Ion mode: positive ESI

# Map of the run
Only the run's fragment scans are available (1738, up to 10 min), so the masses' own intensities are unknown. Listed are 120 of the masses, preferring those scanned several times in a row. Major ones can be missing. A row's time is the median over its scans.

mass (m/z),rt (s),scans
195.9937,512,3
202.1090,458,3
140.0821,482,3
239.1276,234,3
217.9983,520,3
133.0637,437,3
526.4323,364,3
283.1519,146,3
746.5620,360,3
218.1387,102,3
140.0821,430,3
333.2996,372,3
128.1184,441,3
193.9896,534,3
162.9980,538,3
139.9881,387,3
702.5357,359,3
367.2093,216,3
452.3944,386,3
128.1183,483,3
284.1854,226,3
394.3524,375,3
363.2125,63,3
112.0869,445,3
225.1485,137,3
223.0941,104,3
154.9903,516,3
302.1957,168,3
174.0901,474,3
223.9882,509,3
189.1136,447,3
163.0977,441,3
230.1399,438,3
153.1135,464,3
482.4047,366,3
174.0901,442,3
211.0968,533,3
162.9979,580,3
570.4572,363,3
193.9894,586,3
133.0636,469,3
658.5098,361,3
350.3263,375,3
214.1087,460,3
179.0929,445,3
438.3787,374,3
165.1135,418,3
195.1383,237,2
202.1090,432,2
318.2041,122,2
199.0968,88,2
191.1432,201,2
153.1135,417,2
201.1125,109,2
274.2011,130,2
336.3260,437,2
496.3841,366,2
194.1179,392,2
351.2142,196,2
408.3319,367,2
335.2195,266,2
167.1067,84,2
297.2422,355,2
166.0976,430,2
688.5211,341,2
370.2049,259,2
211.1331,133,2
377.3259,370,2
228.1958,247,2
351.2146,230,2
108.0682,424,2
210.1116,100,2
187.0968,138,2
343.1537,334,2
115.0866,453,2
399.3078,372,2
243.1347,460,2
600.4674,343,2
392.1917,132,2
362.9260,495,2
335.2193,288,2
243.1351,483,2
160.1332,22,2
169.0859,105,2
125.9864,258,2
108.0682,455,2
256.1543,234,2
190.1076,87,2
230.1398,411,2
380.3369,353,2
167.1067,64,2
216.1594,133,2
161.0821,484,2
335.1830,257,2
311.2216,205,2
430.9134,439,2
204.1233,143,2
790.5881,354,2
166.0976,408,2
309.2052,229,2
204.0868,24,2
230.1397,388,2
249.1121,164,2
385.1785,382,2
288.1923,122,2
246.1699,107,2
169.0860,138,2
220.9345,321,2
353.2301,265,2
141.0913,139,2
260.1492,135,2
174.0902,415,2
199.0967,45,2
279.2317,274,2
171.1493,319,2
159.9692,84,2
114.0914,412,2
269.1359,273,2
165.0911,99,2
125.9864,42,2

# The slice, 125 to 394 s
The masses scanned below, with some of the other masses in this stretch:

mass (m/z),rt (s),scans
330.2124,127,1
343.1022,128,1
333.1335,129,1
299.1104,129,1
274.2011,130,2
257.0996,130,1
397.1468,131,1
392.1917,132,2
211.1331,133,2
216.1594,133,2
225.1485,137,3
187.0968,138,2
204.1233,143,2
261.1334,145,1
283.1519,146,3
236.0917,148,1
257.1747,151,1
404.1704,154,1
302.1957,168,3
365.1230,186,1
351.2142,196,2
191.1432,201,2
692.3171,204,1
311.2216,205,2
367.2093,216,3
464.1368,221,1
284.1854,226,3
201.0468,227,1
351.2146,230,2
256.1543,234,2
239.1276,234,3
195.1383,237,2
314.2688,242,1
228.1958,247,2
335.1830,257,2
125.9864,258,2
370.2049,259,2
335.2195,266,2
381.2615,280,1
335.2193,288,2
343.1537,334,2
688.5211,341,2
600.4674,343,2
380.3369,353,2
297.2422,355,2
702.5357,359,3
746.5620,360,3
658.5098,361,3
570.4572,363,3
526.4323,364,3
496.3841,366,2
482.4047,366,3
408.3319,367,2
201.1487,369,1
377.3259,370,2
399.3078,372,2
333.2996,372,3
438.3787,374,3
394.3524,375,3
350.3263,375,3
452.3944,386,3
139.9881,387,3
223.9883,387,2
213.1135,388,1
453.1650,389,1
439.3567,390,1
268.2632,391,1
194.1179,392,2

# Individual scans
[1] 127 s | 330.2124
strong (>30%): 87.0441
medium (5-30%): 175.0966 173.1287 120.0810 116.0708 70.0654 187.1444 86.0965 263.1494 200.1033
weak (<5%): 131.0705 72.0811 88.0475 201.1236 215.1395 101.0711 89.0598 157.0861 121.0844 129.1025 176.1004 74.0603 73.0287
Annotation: Best ion formula, uncertain: C14H28N5O4+. The call may need more than this one scan.
Fragment ions: 201.1236: C9H17N2O3+ (C5H11N3O lost); 200.1033: C8H14N3O3+ (C6H14N2O lost); 187.1444: C9H19N2O2+ (C5H9N3O2 lost); 175.0966: C8H15O4+ (C6H13N5 lost); 173.1287: C8H17N2O2+ (C6H11N3O2 lost); 131.0705: C6H11O3+ (C8H17N5O lost); 120.0810: C8H10N+; 116.0708: C5H10NO2+; 87.0441: C4H7O2+; 86.0965: C5H12N+; 72.0811: C4H10N+; 70.0654: C4H8N+

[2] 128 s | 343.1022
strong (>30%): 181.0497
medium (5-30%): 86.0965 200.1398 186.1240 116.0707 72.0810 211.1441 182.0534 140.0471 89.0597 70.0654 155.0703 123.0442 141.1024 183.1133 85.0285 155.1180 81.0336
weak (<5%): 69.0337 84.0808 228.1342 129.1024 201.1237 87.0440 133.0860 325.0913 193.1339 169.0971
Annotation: Neutral losses: C6H10O5 to 181.0497. Low-mass fragments fit 155.0703 C8H11O3+, 141.1024 C7H13N2O+, 123.0442 C7H7O2+, 116.0707 C5H10NO2+, 89.0597 C4H9O2+, 86.0965 C5H12N+, 85.0285 C4H5O2+, 81.0336 C5H5O+, 72.0810 C4H10N+, 70.0654 C4H8N+. Possible markers: 86.0965 (leucine or isoleucine immonium).

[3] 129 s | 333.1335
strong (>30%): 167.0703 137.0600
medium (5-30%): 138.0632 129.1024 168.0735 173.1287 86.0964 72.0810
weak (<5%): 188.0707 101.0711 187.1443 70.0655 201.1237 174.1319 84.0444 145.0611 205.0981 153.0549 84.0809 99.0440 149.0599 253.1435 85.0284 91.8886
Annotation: Possibly a dimer of the ion at 167.0703. Low-mass fragments fit 173.1287 C8H17N2O2+, 137.0600 C8H9O2+, 129.1024 C6H13N2O+, 86.0964 C5H12N+, 72.0810 C4H10N+. Candidate ion formulas, none certain: C10H27N2O6P2+ 0.21.

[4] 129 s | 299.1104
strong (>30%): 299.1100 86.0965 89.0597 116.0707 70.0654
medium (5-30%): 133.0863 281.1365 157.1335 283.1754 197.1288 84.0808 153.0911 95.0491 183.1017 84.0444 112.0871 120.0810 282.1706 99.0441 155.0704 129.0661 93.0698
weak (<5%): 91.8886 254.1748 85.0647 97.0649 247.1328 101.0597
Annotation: Low-mass fragments fit 155.0704 C8H11O3+, 153.0911 C9H13O2+, 133.0863 C6H13O3+, 129.0661 C5H9N2O2+, 120.0810 C8H10N+, 116.0707 C5H10NO2+, 112.0871 C5H10N3+, 101.0597 C5H9O2+, 99.0441 C5H7O2+, 97.0649 C6H9O+, 95.0491 C6H7O+, 93.0698 C7H9+, 89.0597 C4H9O2+, 86.0965 C5H12N+, 85.0647 C5H9O+, 84.0808 C5H10N+, 84.0444 C4H6NO+, 70.0654 C4H8N+. Possible markers: 133.0863 (polyethylene glycol unit), 89.0597 (polyethylene glycol unit), 86.0965 (leucine or isoleucine immonium).

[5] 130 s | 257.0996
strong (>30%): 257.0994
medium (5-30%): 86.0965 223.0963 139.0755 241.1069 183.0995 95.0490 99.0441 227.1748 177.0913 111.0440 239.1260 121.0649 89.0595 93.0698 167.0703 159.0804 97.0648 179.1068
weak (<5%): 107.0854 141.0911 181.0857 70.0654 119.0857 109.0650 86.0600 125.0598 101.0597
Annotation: Neutral losses: C2H2O3 to 183.0995. Low-mass fragments fit 141.0911 C8H13O2+, 121.0649 C8H9O+, 119.0857 C9H11+, 107.0854 C8H11+, 101.0597 C5H9O2+, 99.0441 C5H7O2+, 97.0648 C6H9O+, 95.0490 C6H7O+, 93.0698 C7H9+, 89.0595 C4H9O2+, 86.0965 C5H12N+, 86.0600 C4H8NO+, 70.0654 C4H8N+. Possible markers: 89.0595 (polyethylene glycol unit), 86.0965 (leucine or isoleucine immonium), 70.0654 (proline immonium).

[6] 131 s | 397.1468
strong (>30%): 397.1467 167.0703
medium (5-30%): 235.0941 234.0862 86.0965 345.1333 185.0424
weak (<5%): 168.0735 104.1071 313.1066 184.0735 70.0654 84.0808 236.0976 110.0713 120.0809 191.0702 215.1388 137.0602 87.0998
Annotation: Neutral losses: C6H10O5 to 235.0941. Low-mass fragments fit 167.0703 C9H11O3+, 104.1071 C5H14NO+, 86.0965 C5H12N+.

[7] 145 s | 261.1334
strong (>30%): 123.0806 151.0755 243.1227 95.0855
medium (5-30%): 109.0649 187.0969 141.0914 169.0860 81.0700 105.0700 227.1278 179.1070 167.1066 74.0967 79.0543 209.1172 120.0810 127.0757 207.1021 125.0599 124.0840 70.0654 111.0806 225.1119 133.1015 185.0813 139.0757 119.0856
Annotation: C12H21O6+; most likely C12H20O6 as [M+H]+. No structure assigned.
Fragment ions: 243.1227: C12H19O5+ (H2O lost); 225.1119: C12H17O4+ (2 H2O lost); 207.1021: C12H15O3+ (3 H2O lost); 187.0969: C9H15O4+ (C3H6O2 lost); 185.0813: C9H13O4+ (C3H8O2 lost); 179.1070: C11H15O2+; 169.0860: C9H13O3+ (C3H8O3 lost); 167.1066: C10H15O2+ (C2H6O4 lost); 151.0755: C9H11O2+; 141.0914: C8H13O2+ (C4H8O4 lost); 139.0757: C8H11O2+ (C4H10O4 lost); 133.1015: C10H13+; 127.0757: C7H11O2+ (C5H10O4 lost); 125.0599: C7H9O2+ (C5H12O4 lost); 123.0806: C8H11O+ (C4H10O5 lost); 119.0856: C9H11+; 111.0806: C7H11O+ (C5H10O5 lost); 109.0649: C7H9O+ (C5H12O5 lost); 105.0700: C8H9+; 95.0855: C7H11+ (C5H10O6 lost); 81.0700: C6H9+ (C6H12O6 lost); 79.0543: C6H7+ (C6H14O6 lost)

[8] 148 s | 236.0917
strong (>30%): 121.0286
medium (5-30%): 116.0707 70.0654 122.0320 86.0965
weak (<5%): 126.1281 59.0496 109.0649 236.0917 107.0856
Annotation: C12H14NO4+; most likely C12H13NO4 as [M+H]+. No structure assigned.
Fragment ions: 236.0917: precursor; 121.0286: C7H5O2+ (C5H9NO2 lost); 116.0707: C5H10NO2+ (C7H4O2 lost); 70.0654: C4H8N+ (C8H6O4 lost); 59.0496: C3H7O+ (C9H7NO3 lost)

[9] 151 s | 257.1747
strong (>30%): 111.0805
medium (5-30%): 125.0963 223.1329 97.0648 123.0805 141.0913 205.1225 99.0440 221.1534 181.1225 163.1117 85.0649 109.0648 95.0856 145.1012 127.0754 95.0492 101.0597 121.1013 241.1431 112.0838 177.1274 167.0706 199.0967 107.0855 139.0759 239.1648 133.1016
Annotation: Ion formula C14H25O4+; adduct and structure open.
Fragment ions: 241.1431: C13H21O4+ (CH4 lost); 239.1648: C14H23O3+ (H2O lost); 223.1329: C13H19O3+; 221.1534: C14H21O2+ (2 H2O lost); 205.1225: C13H17O2+; 199.0967: C10H15O4+ (C4H10 lost); 181.1225: C11H17O2+ (C3H8O2 lost); 177.1274: C12H17O+; 163.1117: C11H15O+; 145.1012: C11H13+; 141.0913: C8H13O2+ (C6H12O2 lost); 139.0759: C8H11O2+ (C6H14O2 lost); 133.1016: C10H13+; 127.0754: C7H11O2+ (C7H14O2 lost); 125.0963: C8H13O+ (C6H12O3 lost); 123.0805: C8H11O+ (C6H14O3 lost); 121.1013: C9H13+ (C5H12O4 lost); 111.0805: C7H11O+ (C7H14O3 lost); 109.0648: C7H9O+ (C7H16O3 lost); 107.0855: C8H11+ (C6H14O4 lost); 101.0597: C5H9O2+ (C9H16O2 lost); 99.0440: C5H7O2+ (C9H18O2 lost); 97.0648: C6H9O+ (C8H16O3 lost); 95.0856: C7H11+ (C7H14O4 lost); 95.0492: C6H7O+ (C8H18O3 lost); 85.0649: C5H9O+ (C9H16O3 lost)

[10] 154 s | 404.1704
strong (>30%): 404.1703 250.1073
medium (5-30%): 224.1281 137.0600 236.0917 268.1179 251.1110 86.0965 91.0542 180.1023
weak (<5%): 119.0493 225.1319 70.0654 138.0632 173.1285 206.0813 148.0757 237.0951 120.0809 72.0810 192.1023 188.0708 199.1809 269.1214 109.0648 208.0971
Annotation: Best ion formula, uncertain: C21H26NO7+.
Fragment ions: 404.1703: precursor; 268.1179: C13H18NO5+ (C8H8O2 lost); 250.1073: C13H16NO4+ (C8H10O3 lost); 236.0917: C12H14NO4+ (C9H12O3 lost); 224.1281: C12H18NO3+ (C9H8O4 lost); 180.1023: C10H14NO2+; 137.0600: C8H9O2+; 119.0493: C8H7O+; 91.0542: C7H7+; 86.0965: C5H12N+; 70.0654: C4H8N+

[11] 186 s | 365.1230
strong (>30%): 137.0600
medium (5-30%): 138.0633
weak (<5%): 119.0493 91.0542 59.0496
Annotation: C18H21O8+; most likely C18H20O8 as [M+H]+. No structure assigned.
Fragment ions: 137.0600: C8H9O2+; 119.0493: C8H7O+; 91.0542: C7H7+

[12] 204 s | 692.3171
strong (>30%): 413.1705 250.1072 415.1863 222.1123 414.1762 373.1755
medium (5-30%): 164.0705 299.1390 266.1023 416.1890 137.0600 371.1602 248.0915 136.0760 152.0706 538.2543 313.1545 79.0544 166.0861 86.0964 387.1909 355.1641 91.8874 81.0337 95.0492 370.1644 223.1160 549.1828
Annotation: Low-mass fragments fit 152.0706 C8H10NO2+, 137.0600 C8H9O2+, 136.0760 C8H10NO+, 95.0492 C6H7O+, 86.0964 C5H12N+, 81.0337 C5H5O+, 79.0544 C6H7+. Candidate ion formulas, none certain: C37H46N3O10+ 0.14.

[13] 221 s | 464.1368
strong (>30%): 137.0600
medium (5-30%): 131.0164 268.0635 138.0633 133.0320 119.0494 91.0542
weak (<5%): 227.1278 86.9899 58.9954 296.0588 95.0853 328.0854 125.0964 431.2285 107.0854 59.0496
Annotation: Low-mass fragments fit 137.0600 C8H9O2+, 91.0542 C7H7+. Candidate ion formulas, none certain: C22H26NO8S+ 0.20.

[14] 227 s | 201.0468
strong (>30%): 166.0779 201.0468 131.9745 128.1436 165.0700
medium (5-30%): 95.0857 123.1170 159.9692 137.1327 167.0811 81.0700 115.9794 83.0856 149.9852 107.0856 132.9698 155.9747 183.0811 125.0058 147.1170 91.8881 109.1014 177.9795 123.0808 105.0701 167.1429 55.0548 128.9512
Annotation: Ion formula C13H10Cl+; adduct and structure open.

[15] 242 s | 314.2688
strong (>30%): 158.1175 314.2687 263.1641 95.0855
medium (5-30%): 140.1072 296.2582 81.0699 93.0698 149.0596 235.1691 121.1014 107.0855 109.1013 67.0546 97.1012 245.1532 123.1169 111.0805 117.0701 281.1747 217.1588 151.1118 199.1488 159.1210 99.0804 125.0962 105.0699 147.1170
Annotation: C18H36NO3+; most likely C18H35NO3 as [M+H]+. No structure assigned.
Fragment ions: 314.2687: precursor; 296.2582: C18H34NO2+ (H2O lost); 158.1175: C8H16NO2+ (C10H20O lost); 151.1118: C10H15O+; 147.1170: C11H15+; 140.1072: C8H14NO+ (C10H22O2 lost); 125.0962: C8H13O+ (C10H23NO2 lost); 123.1169: C9H15+ (C9H21NO3 lost); 121.1014: C9H13+; 117.0701: C9H9+; 111.0805: C7H11O+; 109.1013: C8H13+; 107.0855: C8H11+; 105.0699: C8H9+; 99.0804: C6H11O+; 97.1012: C7H13+; 95.0855: C7H11+; 93.0698: C7H9+; 81.0699: C6H9+; 67.0546: C5H7+

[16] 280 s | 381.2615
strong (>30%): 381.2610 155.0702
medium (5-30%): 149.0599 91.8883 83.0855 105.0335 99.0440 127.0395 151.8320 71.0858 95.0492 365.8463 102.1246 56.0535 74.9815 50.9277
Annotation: Low-mass fragments fit 155.0702 C8H11O3+, 127.0395 C6H7O3+, 99.0440 C5H7O2+, 95.0492 C6H7O+, 83.0855 C6H11+, 71.0858 C5H11+.

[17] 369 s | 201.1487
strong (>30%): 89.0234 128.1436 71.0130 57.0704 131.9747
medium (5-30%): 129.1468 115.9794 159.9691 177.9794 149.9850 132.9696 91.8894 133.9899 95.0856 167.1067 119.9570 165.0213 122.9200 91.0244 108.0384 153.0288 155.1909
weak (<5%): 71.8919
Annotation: C11H21O3+; most likely C11H20O3 as [M+H]+. No structure assigned.
Structure candidates for C11H20O3 [M+H]+, most likely first: octyl 3-oxopropanoate, CCCCCCCCOC(=O)CC=O: 0.16; something else: 0.84
Fragment ions: 167.1067: C10H15O2+; 95.0856: C7H11+ (C4H10O3 lost); 89.0234: C3H5O3+ (C8H16 lost); 71.0130: C3H3O2+ (C8H18O lost); 57.0704: C4H9+ (C7H12O3 lost)

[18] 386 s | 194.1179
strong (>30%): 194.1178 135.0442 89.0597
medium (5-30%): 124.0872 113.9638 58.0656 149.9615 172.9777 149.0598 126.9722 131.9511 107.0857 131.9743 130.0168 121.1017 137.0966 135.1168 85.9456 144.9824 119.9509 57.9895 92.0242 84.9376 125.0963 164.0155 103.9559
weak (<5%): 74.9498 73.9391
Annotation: Best ion formula, uncertain: C11H16NO2+.

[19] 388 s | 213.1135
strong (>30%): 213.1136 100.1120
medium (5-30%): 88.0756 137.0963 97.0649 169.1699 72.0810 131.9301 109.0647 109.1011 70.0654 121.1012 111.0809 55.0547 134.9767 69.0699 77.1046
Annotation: Low-mass fragments fit 137.0963 C9H13O+, 121.1012 C9H13+, 111.0809 C7H11O+, 109.1011 C8H13+, 109.0647 C7H9O+, 100.1120 C6H14N+, 97.0649 C6H9O+, 69.0699 C5H9+, 55.0547 C4H7+.

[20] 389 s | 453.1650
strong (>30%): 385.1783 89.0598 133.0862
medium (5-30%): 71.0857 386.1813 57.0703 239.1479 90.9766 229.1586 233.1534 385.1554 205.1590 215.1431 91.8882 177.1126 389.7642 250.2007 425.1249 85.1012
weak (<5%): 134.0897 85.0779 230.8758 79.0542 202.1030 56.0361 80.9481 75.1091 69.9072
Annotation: Low-mass fragments fit 133.0862 C6H13O3+, 89.0598 C4H9O2+, 85.1012 C6H13+, 71.0857 C5H11+, 57.0703 C4H9+. Possible markers: 133.0862 (polyethylene glycol unit), 89.0598 (polyethylene glycol unit).

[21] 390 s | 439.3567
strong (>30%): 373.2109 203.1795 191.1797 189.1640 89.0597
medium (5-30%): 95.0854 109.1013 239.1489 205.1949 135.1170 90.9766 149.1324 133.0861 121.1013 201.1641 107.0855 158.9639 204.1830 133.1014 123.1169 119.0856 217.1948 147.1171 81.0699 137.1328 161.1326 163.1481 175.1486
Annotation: Ion formula C30H47O2+; adduct and structure open.
Fragment ions: 217.1948: C16H25+; 205.1949: C15H25+; 203.1795: C15H23+; 201.1641: C15H21+; 191.1797: C14H23+; 189.1640: C14H21+; 175.1486: C13H19+; 163.1481: C12H19+; 161.1326: C12H17+; 149.1324: C11H17+; 147.1171: C11H15+; 137.1328: C10H17+; 135.1170: C10H15+; 133.1014: C10H13+; 123.1169: C9H15+; 121.1013: C9H13+; 119.0856: C9H11+; 109.1013: C8H13+; 107.0855: C8H11+; 95.0854: C7H11+; 81.0699: C6H9+

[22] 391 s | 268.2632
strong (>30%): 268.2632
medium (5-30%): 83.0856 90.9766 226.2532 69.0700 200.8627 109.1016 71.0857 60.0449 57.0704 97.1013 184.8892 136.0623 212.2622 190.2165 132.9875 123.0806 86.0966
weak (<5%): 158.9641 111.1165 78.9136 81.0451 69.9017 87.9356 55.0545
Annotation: Best ion formula, uncertain: C17H34NO+. A better scan would help confirm this.
Structure candidates for C17H33NO [M+H]+, most likely first: N-[(E)-pentadec-2-enyl]acetamide, CCCCCCCCCCCCC=CCNC(C)=O: 0.27; something else: 0.73
Fragment ions: 268.2632: precursor; 226.2532: C15H32N+ (C2H2O lost); 123.0806: C8H11O+; 111.1165: C8H15+ (C9H19NO lost); 109.1016: C8H13+ (C9H21NO lost); 97.1013: C7H13+ (C10H21NO lost); 86.0966: C5H12N+ (C12H22O lost); 83.0856: C6H11+ (C11H23NO lost); 71.0857: C5H11+ (C12H23NO lost); 69.0700: C5H9+ (C12H25NO lost); 60.0449: C2H6NO+; 57.0704: C4H9+; 55.0545: C4H7+

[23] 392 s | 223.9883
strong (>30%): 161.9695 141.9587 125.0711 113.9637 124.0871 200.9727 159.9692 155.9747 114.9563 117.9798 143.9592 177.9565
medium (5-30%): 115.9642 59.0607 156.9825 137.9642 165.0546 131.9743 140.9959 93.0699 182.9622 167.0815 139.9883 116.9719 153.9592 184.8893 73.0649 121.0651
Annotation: Likely inorganic or metal-containing ion.

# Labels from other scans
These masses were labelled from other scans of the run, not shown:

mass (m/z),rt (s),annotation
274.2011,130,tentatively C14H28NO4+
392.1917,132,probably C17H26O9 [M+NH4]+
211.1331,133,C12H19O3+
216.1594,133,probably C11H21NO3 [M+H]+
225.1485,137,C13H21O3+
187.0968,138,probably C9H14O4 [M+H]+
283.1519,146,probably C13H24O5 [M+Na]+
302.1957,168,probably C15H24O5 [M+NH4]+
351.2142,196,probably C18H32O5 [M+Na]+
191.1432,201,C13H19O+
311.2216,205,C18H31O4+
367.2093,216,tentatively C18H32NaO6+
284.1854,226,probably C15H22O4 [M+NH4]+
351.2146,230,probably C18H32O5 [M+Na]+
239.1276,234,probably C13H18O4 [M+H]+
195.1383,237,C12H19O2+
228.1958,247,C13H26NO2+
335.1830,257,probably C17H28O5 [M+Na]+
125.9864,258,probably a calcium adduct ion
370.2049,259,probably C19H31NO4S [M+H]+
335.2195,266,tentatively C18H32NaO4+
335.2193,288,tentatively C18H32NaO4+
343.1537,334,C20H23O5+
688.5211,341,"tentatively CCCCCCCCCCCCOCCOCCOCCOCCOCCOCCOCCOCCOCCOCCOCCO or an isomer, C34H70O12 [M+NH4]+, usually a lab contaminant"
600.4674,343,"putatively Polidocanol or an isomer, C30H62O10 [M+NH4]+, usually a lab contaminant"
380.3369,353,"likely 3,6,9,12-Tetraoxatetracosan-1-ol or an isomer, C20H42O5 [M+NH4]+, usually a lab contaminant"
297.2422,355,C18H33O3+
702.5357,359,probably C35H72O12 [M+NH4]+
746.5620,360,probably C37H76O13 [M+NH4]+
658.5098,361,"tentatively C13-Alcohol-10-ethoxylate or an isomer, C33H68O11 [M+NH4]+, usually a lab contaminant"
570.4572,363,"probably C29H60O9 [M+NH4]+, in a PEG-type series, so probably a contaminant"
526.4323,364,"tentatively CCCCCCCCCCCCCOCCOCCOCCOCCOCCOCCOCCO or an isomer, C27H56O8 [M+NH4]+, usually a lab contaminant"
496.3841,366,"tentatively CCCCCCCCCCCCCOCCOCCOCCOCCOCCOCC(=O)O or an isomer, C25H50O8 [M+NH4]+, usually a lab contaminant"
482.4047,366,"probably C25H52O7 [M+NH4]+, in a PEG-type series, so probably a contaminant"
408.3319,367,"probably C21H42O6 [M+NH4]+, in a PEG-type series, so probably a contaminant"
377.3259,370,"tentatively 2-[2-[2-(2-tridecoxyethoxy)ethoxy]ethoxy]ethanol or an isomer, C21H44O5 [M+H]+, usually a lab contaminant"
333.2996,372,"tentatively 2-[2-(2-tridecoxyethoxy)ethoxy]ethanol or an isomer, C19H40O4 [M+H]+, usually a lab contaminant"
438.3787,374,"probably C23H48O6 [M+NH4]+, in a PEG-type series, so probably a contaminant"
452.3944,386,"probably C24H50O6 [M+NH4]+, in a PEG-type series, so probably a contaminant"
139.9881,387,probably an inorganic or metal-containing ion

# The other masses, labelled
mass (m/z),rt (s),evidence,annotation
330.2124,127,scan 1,tentatively C14H28N5O4+
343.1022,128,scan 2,unknown
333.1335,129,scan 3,unknown
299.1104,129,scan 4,unknown
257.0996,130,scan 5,unknown
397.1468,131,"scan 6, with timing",probably [M+Na]+ of the molecule that gives 392.1917 (C17H26O9)
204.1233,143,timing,probably [M+NH4]+ of the molecule that gives 187.0968 (C9H14O4)
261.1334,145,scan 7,probably C12H20O6 [M+H]+
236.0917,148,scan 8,probably C12H13NO4 [M+H]+
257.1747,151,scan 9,C14H25O4+
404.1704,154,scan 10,tentatively C21H26NO7+
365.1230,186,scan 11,probably C18H20O8 [M+H]+
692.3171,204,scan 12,unknown
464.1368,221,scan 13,unknown
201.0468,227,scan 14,probably C13H10Cl+
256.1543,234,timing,probably [M+NH4]+ of the molecule that gives 239.1276 (C13H18O4)
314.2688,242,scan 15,probably C18H35NO3 [M+H]+
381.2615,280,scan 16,unknown
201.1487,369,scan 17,probably C11H20O3 [M+H]+
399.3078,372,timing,"probably [M+Na]+ of the molecule that gives 377.3259 (C21H44O5), usually a lab contaminant"
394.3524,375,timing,"probably [M+NH4]+ of the molecule that gives 377.3259 (C21H44O5), usually a lab contaminant"
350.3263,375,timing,"probably [M+NH4]+ of the molecule that gives 333.2996 (tentatively 2-[2-(2-tridecoxyethoxy)ethoxy]ethanol or an isomer), usually a lab contaminant"
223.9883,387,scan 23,probably an inorganic or metal-containing ion
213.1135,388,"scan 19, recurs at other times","unknown (perhaps background, or a peak's tail)"
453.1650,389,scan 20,unknown
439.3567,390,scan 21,C30H47O2+
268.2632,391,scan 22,tentatively C17H34NO+
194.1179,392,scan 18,tentatively C11H16NO2+

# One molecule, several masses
- At 132 s, 2 masses probably come from one molecule, C17H26O9: 392.1917 [M+NH4]+ and 397.1468 [M+Na]+.
- At 138 s, 2 masses probably come from one molecule, C9H14O4: 187.0968 [M+H]+ and 204.1233 [M+NH4]+.
- At 234 s, 2 masses probably come from one molecule, C13H18O4: 239.1276 [M+H]+ and 256.1543 [M+NH4]+.
- At 370 s, 3 masses probably come from one molecule, tentatively 2-[2-[2-(2-tridecoxyethoxy)ethoxy]ethoxy]ethanol or an isomer (C21H44O5), usually a lab contaminant: 377.3259 [M+H]+, 399.3078 [M+Na]+ and 394.3524 [M+NH4]+.
- At 372 s, 2 masses probably come from one molecule, tentatively 2-[2-(2-tridecoxyethoxy)ethoxy]ethanol or an isomer (C19H40O4), usually a lab contaminant: 333.2996 [M+H]+ and 350.3263 [M+NH4]+.